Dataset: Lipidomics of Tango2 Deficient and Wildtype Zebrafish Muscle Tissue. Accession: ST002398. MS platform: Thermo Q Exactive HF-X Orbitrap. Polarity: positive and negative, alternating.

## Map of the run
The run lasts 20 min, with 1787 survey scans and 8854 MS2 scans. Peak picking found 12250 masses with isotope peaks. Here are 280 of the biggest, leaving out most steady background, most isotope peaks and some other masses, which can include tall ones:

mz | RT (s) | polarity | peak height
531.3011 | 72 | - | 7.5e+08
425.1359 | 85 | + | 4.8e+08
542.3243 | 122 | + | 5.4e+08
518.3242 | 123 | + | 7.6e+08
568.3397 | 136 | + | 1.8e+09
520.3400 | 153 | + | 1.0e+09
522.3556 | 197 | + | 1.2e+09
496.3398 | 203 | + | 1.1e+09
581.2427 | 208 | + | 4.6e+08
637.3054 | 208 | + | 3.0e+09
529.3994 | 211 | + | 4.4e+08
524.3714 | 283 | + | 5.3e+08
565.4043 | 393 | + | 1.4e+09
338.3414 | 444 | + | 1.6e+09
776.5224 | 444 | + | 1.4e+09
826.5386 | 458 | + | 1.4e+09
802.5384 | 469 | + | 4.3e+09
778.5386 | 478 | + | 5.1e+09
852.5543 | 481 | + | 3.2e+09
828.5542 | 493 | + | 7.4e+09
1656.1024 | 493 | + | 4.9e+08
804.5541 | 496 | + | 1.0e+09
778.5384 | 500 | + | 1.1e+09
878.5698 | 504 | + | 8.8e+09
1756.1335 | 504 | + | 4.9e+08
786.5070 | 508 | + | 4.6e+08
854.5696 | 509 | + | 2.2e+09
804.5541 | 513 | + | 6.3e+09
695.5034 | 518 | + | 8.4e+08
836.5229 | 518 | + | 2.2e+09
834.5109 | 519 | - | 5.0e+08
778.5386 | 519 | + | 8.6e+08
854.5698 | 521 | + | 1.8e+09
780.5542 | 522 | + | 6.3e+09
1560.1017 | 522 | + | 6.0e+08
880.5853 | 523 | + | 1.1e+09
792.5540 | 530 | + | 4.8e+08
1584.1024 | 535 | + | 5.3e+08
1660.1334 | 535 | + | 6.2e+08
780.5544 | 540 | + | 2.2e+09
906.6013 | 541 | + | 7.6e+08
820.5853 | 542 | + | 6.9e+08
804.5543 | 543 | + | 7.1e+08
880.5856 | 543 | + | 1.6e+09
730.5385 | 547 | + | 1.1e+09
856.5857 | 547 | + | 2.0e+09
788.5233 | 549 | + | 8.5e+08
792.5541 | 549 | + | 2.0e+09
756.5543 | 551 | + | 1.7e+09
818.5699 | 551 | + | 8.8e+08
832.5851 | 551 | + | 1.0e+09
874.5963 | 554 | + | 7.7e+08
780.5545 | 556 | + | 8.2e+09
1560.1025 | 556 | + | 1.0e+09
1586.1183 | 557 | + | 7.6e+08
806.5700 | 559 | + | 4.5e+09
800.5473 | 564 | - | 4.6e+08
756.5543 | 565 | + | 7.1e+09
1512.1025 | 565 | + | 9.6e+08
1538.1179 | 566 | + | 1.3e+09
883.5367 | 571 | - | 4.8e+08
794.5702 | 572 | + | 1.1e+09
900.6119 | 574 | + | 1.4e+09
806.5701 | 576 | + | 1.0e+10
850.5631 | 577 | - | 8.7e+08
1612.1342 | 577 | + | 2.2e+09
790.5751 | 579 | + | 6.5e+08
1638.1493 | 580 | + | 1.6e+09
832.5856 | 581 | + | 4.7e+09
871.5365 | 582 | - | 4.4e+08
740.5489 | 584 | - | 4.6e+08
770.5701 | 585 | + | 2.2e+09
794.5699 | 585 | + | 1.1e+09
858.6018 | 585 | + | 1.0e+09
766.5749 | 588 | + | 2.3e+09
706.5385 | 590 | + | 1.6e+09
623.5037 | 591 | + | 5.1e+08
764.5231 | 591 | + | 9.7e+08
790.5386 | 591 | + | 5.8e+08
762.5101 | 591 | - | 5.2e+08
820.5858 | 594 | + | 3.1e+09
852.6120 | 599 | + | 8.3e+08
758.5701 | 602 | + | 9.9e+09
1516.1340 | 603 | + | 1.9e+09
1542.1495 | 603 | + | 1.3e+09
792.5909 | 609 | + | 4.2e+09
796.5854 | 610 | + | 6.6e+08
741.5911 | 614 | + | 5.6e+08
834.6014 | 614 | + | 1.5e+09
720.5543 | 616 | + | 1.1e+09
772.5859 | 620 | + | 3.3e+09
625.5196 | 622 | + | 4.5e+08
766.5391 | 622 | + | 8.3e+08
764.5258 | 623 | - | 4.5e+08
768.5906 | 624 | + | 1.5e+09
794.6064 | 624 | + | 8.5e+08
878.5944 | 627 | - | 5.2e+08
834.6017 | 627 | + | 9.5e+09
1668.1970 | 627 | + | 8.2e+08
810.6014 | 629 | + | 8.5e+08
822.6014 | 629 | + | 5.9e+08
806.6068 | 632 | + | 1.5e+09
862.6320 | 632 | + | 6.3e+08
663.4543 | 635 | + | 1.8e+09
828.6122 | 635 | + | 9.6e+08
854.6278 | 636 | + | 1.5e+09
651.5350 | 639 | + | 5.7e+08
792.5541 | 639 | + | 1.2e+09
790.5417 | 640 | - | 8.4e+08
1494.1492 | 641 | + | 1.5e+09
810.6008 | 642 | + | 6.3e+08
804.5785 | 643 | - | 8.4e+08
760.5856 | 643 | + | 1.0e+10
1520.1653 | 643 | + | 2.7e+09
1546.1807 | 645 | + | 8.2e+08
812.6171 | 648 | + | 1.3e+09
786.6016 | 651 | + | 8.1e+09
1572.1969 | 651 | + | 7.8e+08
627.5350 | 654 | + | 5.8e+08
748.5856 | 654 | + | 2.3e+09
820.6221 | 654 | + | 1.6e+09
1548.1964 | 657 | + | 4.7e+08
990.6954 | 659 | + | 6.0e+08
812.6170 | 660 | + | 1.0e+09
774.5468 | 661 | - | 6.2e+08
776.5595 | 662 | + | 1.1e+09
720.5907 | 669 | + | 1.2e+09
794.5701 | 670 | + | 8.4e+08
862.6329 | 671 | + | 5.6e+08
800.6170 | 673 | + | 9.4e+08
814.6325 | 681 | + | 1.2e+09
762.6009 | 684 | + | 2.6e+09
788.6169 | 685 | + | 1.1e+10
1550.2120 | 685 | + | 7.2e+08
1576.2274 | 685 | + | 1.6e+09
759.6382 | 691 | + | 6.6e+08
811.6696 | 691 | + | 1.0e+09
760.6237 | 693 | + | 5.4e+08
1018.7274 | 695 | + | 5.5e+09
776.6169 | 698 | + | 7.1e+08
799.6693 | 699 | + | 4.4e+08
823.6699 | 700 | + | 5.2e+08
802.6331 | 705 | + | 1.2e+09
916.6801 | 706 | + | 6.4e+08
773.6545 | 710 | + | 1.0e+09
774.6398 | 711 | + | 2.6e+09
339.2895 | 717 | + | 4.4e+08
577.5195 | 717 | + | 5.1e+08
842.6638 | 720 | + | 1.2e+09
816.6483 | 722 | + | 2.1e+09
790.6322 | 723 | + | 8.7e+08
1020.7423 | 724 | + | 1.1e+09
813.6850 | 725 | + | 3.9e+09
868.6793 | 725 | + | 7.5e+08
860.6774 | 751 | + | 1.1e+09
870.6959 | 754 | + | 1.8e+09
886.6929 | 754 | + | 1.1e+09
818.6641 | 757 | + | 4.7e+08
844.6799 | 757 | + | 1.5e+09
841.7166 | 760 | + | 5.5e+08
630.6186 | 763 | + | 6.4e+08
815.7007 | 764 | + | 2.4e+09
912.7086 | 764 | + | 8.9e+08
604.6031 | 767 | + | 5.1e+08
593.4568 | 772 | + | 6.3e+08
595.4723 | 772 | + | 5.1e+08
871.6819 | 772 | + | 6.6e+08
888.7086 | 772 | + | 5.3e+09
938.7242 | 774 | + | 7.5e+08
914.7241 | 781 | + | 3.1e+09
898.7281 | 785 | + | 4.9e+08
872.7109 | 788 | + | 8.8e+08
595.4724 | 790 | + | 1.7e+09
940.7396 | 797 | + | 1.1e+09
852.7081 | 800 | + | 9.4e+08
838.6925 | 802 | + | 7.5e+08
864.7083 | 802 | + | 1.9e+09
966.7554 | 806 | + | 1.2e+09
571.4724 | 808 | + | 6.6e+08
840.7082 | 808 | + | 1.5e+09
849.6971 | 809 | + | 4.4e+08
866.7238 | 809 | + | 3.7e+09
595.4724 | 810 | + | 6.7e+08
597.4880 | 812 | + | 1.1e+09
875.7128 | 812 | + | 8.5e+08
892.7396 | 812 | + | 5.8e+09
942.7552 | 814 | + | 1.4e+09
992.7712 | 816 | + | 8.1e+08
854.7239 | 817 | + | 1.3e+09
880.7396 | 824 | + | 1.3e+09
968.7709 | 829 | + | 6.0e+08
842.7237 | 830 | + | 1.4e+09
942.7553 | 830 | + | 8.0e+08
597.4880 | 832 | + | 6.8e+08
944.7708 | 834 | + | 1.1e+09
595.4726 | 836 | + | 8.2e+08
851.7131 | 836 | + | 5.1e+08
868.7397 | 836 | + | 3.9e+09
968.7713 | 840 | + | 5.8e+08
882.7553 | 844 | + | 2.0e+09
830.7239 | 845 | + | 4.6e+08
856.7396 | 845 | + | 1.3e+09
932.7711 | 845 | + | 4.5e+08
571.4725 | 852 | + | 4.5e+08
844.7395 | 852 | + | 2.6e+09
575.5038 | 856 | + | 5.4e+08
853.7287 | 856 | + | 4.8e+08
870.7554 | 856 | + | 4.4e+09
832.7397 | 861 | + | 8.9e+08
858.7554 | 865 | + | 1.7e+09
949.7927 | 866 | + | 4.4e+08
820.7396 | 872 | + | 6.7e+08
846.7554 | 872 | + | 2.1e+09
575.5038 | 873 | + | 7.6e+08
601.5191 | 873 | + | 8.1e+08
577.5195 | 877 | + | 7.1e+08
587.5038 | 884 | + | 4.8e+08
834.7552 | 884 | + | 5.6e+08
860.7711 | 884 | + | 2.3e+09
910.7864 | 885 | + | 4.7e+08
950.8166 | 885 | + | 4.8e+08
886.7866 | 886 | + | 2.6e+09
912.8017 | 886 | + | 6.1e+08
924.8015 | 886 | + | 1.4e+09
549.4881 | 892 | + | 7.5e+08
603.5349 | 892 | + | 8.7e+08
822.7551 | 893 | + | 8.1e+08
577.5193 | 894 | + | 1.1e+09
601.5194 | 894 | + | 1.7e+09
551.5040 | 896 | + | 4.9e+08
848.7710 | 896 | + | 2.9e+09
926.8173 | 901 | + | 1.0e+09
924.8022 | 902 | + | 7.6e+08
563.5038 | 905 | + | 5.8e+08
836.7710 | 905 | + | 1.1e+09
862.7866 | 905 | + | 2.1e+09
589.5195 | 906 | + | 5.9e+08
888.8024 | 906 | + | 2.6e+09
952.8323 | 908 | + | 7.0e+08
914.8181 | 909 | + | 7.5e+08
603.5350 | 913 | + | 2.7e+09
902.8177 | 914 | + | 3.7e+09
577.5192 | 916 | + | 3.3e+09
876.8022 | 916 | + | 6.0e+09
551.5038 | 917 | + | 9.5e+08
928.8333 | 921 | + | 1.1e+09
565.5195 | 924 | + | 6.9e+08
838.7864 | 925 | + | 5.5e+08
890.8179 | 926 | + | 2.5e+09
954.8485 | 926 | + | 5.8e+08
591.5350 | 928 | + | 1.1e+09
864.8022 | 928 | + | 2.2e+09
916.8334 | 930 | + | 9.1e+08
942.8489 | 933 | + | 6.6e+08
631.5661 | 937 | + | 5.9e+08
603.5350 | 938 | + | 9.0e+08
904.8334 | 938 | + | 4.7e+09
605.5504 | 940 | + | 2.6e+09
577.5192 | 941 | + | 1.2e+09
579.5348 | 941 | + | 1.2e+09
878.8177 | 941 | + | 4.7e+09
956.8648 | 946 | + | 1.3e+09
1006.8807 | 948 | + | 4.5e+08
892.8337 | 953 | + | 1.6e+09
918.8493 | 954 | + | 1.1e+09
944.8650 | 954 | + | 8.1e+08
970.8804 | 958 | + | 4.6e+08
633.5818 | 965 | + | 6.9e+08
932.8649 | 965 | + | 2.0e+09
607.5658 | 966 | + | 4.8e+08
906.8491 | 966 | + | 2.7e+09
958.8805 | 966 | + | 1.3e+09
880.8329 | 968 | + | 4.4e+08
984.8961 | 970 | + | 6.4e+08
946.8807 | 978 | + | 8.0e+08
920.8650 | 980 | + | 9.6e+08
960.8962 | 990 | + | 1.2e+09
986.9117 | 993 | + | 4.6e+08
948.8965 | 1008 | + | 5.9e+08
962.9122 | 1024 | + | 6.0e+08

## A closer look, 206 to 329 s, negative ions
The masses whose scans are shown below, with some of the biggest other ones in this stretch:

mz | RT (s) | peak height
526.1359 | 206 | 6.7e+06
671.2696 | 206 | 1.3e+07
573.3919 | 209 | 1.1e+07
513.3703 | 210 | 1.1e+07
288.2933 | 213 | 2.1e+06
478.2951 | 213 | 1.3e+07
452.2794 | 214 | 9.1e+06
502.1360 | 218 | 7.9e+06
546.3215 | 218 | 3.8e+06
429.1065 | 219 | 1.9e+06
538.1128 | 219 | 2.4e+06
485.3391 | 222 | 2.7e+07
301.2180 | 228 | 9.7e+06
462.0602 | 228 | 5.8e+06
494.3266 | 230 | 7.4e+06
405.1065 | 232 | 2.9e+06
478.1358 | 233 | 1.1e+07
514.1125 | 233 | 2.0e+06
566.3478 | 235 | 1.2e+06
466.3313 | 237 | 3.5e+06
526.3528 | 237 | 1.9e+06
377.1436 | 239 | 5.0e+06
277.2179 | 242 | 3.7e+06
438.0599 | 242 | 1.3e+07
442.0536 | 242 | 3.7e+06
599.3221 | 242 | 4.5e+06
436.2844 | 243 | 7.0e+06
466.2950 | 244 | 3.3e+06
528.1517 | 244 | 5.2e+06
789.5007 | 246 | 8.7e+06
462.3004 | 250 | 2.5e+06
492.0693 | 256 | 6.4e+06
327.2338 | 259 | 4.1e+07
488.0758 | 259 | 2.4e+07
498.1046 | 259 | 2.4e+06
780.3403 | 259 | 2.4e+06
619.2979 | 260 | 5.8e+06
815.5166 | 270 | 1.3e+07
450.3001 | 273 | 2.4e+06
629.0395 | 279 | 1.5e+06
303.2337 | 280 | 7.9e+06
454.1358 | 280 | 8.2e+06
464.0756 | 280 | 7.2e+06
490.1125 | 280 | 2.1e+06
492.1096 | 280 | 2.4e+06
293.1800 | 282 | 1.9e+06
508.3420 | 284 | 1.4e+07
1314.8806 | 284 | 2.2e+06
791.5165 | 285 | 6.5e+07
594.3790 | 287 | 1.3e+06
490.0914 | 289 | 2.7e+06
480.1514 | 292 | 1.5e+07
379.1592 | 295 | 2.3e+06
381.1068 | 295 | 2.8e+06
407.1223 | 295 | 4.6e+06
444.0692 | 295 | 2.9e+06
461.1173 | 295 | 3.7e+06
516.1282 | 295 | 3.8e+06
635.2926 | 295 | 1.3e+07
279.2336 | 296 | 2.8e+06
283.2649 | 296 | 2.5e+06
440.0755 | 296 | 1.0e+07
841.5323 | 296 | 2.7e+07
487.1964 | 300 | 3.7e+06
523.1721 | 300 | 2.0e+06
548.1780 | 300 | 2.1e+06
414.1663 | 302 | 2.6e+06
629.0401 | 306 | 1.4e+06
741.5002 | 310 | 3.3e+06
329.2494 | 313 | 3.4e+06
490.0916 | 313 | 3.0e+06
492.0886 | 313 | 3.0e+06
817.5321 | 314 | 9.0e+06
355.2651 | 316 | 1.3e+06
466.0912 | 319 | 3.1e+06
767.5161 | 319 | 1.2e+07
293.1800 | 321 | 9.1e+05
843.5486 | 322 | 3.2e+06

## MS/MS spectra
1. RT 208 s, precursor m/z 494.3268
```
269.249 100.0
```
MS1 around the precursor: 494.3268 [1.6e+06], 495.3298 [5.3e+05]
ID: Ion C24H49NO7P-, likely [M-H]- of C24H50NO7P; structure open. Estimated probability 0.89. Class: Glycerophospholipids.

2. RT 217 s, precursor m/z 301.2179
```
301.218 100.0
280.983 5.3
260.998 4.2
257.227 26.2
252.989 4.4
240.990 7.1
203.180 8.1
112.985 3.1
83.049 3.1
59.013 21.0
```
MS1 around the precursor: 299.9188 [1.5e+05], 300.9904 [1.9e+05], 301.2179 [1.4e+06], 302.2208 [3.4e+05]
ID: The ion is C20H29O2-. This scan alone may not settle the call.

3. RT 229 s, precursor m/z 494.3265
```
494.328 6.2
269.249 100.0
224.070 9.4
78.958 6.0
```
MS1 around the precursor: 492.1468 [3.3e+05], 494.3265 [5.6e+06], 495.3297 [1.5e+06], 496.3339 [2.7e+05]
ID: Fragments: 269.249 C17H33O2-, 224.070 C7H15NO5P-. Ion C24H49NO7P-, likely [M-H]- of C24H50NO7P; structure open. Estimated probability 0.91. Class: Glycerophospholipids.

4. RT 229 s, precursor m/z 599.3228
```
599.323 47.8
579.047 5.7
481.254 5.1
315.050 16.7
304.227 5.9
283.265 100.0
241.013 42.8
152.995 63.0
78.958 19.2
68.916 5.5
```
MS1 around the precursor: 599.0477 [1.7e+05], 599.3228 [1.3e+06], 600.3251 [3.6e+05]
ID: Assigned product ions: 315.050 C9H16O10P-, 283.265 C18H35O2-, 241.013 C6H10O8P-. Lipid: LPI 18:0 (C27H53O12P, [M-H]-).

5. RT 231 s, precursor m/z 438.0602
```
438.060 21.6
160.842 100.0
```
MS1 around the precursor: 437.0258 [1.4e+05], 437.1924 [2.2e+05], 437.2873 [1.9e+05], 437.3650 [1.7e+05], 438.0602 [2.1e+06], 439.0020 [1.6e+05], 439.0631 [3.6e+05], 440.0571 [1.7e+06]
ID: Reads as inorganic or metal-containing ion. This scan alone may not settle the call. Estimated probability 0.78.

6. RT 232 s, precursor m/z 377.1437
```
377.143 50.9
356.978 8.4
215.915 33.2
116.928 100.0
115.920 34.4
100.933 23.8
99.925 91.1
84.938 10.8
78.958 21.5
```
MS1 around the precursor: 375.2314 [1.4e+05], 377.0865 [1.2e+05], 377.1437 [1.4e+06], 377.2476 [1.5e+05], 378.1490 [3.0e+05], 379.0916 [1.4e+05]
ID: Likely iron adduct ion: FeC16H32NO3Cl-. Estimated probability 0.59.

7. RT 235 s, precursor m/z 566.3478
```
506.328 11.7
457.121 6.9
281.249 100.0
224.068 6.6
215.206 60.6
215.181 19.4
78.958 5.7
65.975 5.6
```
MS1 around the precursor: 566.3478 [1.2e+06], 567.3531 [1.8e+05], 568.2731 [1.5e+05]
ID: Peaks explained: 506.328 C25H49NO7P-, 281.249 C18H33O2-, 215.181 C16H23-. Lipid: LPC 18:1 (C26H52NO7P, [M+HCOO]-).

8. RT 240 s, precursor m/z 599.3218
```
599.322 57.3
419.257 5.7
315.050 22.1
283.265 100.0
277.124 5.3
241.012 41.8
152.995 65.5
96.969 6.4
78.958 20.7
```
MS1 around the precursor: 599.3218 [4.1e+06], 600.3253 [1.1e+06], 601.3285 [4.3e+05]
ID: Level 3: LPI 18:0 | C27H53O12P | [M-H]-.

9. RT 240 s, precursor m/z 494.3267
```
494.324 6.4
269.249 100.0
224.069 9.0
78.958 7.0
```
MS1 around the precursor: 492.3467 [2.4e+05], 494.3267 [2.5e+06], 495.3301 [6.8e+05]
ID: Ion C24H49NO7P-, likely [M-H]- of C24H50NO7P; structure open. Estimated probability 0.91. Class: Glycerophospholipids.

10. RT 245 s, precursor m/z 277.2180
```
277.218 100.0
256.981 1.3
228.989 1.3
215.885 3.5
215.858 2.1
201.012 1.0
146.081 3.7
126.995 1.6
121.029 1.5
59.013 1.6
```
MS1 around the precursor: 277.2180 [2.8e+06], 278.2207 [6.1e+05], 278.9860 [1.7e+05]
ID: Ion formula probably C18H29O2-.

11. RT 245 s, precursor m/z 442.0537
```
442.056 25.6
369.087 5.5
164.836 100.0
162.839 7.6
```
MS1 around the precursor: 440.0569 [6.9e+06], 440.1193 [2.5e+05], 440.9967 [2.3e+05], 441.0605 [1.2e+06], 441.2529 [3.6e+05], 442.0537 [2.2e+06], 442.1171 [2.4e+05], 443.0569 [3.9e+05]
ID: Reads as inorganic or metal-containing ion. Estimated probability 0.80.

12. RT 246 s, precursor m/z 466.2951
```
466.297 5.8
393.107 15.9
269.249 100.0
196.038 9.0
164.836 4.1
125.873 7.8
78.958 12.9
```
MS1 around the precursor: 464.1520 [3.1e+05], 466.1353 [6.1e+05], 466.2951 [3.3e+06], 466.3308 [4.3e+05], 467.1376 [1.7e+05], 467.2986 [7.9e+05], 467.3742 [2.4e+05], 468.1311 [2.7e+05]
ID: Fragments: 269.249 C17H33O2-, 196.038 C5H11NO5P-. Fragments are those of a lysophosphatidylethanolamine. Mass fits LPE 17:0, C22H46NO7P, as [M-H]-. The spectrum gives chain length, not branching or attachment site.

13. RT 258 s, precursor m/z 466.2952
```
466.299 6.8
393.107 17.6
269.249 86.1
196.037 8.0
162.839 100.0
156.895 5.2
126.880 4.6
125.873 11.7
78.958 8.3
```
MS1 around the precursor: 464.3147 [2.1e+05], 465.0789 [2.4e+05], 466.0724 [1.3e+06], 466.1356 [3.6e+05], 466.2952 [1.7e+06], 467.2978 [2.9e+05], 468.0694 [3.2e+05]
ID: lysophosphatidylethanolamine; LPE 17:0; C22H46NO7P; [M-H]-.

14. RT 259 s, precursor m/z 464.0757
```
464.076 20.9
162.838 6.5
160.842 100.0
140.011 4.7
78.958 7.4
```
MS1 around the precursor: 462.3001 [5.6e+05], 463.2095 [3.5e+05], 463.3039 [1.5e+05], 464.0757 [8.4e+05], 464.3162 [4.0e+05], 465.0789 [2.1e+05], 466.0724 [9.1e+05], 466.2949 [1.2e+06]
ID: Reads as inorganic or metal-containing ion. Estimated probability 0.80.

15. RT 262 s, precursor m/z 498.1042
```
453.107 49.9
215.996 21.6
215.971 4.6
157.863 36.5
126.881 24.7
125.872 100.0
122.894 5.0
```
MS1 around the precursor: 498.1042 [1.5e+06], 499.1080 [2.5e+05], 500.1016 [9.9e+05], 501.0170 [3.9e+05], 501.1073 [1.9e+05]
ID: Reads as inorganic or metal-containing ion. Estimated probability 0.80.

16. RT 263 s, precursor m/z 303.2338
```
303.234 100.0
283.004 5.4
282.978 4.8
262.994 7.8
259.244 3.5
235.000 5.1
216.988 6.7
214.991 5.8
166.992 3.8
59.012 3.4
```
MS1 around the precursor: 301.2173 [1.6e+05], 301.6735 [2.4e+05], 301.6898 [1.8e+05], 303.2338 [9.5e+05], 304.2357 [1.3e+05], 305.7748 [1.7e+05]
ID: Mass differences fit CO2 to 259.244. Ion formula probably C20H31O2-. This scan alone may not settle the call.

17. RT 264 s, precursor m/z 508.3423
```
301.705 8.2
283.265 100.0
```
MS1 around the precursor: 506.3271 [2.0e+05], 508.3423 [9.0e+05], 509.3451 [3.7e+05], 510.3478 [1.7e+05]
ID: Ion C25H51NO7P-, likely [M-H]- of C25H52NO7P; structure open. Estimated probability 0.97. Class: Glycerophospholipids.
Chance of each structure for C25H52NO7P [M-H]-: CCCCCCCCCCCCCCCCCC(=O)OCC(O)COP(=O)(O)OCCN(C)C, p=0.47; none of these, p=0.53

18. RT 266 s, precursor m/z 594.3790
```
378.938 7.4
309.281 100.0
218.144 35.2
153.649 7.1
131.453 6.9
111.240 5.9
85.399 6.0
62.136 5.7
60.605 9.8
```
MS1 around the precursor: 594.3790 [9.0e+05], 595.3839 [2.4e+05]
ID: Probably LPC 20:1, C28H56NO7P, as [M+HCOO]-. Estimated probability 0.81.

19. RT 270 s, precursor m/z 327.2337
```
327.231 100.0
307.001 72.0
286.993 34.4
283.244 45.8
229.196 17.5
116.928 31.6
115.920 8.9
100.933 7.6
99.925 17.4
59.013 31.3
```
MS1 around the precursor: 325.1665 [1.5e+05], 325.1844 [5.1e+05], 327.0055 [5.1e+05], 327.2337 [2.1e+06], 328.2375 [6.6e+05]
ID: Mass differences fit CO2 to 283.244. Assigned ions: 283.244 C21H31-, 229.196 C17H25-. The ion is C22H31O2-.

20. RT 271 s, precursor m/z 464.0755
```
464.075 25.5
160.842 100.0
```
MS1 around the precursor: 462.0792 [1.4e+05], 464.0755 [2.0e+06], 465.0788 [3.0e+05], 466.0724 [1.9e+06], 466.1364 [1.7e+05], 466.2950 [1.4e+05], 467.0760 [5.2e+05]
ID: Reads as inorganic or metal-containing ion. Estimated probability 0.80.

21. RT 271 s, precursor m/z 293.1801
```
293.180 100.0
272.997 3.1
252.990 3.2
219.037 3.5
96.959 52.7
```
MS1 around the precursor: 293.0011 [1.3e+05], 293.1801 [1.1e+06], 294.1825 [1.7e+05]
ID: Ion C14H29O4S-, likely [M-H]- of C14H30O4S; structure open.

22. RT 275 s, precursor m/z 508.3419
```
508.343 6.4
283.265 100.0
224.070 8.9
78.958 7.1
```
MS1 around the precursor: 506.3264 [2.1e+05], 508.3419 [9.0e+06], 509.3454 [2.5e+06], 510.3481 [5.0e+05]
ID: Assigned ions: 283.265 C18H35O2-, 224.070 C7H15NO5P-. Ion C25H51NO7P-, likely [M-H]- of C25H52NO7P; structure open. Estimated probability 0.99. Class: Glycerophospholipids.
Chance of each structure for C25H52NO7P [M-H]-: CCCCCCCCCCCCCCCCCC(=O)OCC(O)COP(=O)(O)OCCN(C)C, p=0.47; none of these, p=0.53

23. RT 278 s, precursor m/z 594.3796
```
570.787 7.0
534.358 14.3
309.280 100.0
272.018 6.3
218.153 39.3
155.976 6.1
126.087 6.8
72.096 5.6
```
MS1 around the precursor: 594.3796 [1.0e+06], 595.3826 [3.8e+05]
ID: Level 3: LPC 20:1 | C28H56NO7P | [M+HCOO]-.

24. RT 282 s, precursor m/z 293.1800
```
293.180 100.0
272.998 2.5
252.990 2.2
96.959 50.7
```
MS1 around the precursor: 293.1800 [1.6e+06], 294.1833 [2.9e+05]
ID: Ion C14H29O4S-, likely [M-H]- of C14H30O4S; structure open.

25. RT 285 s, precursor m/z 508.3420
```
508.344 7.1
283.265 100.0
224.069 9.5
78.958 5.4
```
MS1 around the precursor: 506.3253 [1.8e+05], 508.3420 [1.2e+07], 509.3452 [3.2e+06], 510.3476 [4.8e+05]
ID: Ion C25H51NO7P-, likely [M-H]- of C25H52NO7P; structure open. Estimated probability 0.99. Class: Glycerophospholipids.
Chance of each structure for C25H52NO7P [M-H]-: CCCCCCCCCCCCCCCCCC(=O)OCC(O)COP(=O)(O)OCCN(C)C, p=0.47; none of these, p=0.53

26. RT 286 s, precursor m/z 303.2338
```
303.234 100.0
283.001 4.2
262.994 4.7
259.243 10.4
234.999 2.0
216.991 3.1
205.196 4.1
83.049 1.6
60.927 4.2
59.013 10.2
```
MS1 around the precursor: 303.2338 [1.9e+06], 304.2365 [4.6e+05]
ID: The ion is C20H31O2-.

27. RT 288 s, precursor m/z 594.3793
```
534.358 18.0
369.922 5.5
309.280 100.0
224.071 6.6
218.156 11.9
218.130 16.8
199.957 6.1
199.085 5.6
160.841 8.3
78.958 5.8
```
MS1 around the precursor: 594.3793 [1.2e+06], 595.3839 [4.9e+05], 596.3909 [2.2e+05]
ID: Assigned product ions: 534.358 C27H53NO7P-, 309.280 C20H37O2-, 224.071 C7H15NO5P-, 218.156 C14H20NO-. [M+HCOO]- of LPC 20:1, C28H56NO7P (rule-based lipid annotation). The chain is known only by its carbons and double bonds.

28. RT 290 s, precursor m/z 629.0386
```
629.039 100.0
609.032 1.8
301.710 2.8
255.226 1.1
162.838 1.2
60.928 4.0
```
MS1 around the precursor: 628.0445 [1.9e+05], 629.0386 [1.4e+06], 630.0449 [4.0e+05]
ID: Reads as inorganic or metal-containing ion. Estimated probability 0.80.

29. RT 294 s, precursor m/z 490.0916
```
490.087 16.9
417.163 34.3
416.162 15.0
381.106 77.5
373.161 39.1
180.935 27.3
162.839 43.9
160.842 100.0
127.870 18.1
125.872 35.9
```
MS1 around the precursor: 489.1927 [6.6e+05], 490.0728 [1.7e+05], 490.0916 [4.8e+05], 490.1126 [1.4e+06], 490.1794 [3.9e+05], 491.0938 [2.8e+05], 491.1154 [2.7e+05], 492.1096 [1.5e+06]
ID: Reads as inorganic or metal-containing ion. Estimated probability 0.80. The spectrum may be mixed.

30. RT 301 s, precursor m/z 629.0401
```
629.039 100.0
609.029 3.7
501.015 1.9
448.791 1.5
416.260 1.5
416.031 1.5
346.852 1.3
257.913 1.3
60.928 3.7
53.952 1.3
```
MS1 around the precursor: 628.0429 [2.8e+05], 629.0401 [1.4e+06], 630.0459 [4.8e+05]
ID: Reads as inorganic or metal-containing ion. This scan alone may not settle the call. Estimated probability 0.78.

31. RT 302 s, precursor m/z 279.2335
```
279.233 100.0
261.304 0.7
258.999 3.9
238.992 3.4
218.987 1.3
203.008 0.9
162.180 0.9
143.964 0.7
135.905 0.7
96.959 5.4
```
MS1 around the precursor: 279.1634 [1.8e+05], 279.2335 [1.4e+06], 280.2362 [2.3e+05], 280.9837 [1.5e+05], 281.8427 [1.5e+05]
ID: Ion formula probably C18H31O2-.

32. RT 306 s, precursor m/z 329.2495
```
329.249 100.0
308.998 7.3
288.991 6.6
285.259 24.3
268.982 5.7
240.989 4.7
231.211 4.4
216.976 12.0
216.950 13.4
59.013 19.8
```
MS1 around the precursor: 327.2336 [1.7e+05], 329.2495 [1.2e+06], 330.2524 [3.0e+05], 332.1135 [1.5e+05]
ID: Ion formula probably C22H33O2-.

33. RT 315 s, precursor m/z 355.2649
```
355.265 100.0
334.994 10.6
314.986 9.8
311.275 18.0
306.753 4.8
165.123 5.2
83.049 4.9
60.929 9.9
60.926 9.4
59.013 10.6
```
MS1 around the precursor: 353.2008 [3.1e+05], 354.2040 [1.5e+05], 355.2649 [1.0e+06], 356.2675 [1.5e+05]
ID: Tentatively the lipid FA 24:6 (C24H36O2, [M-H]-).

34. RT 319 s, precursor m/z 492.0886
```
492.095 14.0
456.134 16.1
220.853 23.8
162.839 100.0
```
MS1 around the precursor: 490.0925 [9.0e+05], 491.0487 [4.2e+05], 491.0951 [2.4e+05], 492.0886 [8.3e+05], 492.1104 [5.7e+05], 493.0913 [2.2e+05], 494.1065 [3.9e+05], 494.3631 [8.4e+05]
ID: Reads as inorganic or metal-containing ion. Estimated probability 0.80.

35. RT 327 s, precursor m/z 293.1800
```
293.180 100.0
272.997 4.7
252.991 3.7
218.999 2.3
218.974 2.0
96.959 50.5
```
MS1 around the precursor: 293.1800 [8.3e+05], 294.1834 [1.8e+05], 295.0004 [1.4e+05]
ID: Ion C14H29O4S-, likely [M-H]- of C14H30O4S; structure open.

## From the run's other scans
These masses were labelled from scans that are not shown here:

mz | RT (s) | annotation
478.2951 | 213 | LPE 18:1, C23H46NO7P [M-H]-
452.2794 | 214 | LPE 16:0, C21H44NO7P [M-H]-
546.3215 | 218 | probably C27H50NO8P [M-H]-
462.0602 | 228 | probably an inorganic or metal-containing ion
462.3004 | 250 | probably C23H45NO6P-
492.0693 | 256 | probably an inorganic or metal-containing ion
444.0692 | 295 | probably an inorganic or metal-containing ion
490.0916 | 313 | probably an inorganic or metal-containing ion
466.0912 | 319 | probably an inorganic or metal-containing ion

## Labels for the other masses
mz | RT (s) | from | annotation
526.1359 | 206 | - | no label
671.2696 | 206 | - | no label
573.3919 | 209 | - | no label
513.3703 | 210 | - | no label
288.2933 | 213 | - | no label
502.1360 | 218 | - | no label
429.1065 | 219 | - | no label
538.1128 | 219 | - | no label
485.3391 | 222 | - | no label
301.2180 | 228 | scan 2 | probably C20H29O2-
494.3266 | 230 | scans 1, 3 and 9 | probably C24H50NO7P [M-H]-
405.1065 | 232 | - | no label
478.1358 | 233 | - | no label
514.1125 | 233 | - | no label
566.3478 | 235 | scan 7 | LPC 18:1, C26H52NO7P [M+HCOO]-
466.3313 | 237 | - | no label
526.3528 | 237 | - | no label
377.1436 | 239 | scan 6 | probably an iron adduct ion
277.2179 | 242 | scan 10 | tentatively C18H29O2-
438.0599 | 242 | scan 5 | probably an inorganic or metal-containing ion
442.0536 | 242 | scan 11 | probably an inorganic or metal-containing ion
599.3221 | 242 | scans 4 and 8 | LPI 18:0, C27H53O12P [M-H]-
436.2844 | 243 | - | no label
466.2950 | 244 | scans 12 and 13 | LPE 17:0, C22H46NO7P [M-H]-
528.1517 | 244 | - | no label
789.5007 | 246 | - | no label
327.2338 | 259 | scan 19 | probably C22H31O2-
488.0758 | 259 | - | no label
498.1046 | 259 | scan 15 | probably an inorganic or metal-containing ion
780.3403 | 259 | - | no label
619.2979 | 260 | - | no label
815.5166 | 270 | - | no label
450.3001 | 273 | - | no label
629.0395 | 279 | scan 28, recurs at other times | probably an inorganic or metal-containing ion (perhaps background, or a peak's tail)
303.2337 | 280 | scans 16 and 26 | tentatively C20H31O2-
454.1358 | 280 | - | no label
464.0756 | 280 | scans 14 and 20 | probably an inorganic or metal-containing ion
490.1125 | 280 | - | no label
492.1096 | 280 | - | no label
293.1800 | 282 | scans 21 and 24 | probably C14H30O4S [M-H]-
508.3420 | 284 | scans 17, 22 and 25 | probably C25H52NO7P [M-H]-
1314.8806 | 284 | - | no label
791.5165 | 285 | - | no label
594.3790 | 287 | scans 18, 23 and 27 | likely LPC 20:1, C28H56NO7P [M+HCOO]-
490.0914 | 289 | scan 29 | probably an inorganic or metal-containing ion
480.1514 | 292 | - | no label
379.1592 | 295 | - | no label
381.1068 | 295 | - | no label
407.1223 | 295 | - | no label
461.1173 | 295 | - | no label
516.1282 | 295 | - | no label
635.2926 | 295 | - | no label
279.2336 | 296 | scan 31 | tentatively C18H31O2-
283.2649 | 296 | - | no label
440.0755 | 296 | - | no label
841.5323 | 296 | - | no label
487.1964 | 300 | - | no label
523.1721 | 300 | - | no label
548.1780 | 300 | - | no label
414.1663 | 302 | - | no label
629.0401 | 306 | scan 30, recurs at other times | probably an inorganic or metal-containing ion (perhaps background, or a peak's tail)
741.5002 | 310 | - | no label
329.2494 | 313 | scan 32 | tentatively C22H33O2-
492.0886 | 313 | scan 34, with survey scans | probably an isotope peak of 490.0916
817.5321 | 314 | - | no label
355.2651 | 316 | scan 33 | tentatively FA 24:6, C24H36O2 [M-H]-
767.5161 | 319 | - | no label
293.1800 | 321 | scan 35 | probably C14H30O4S [M-H]-
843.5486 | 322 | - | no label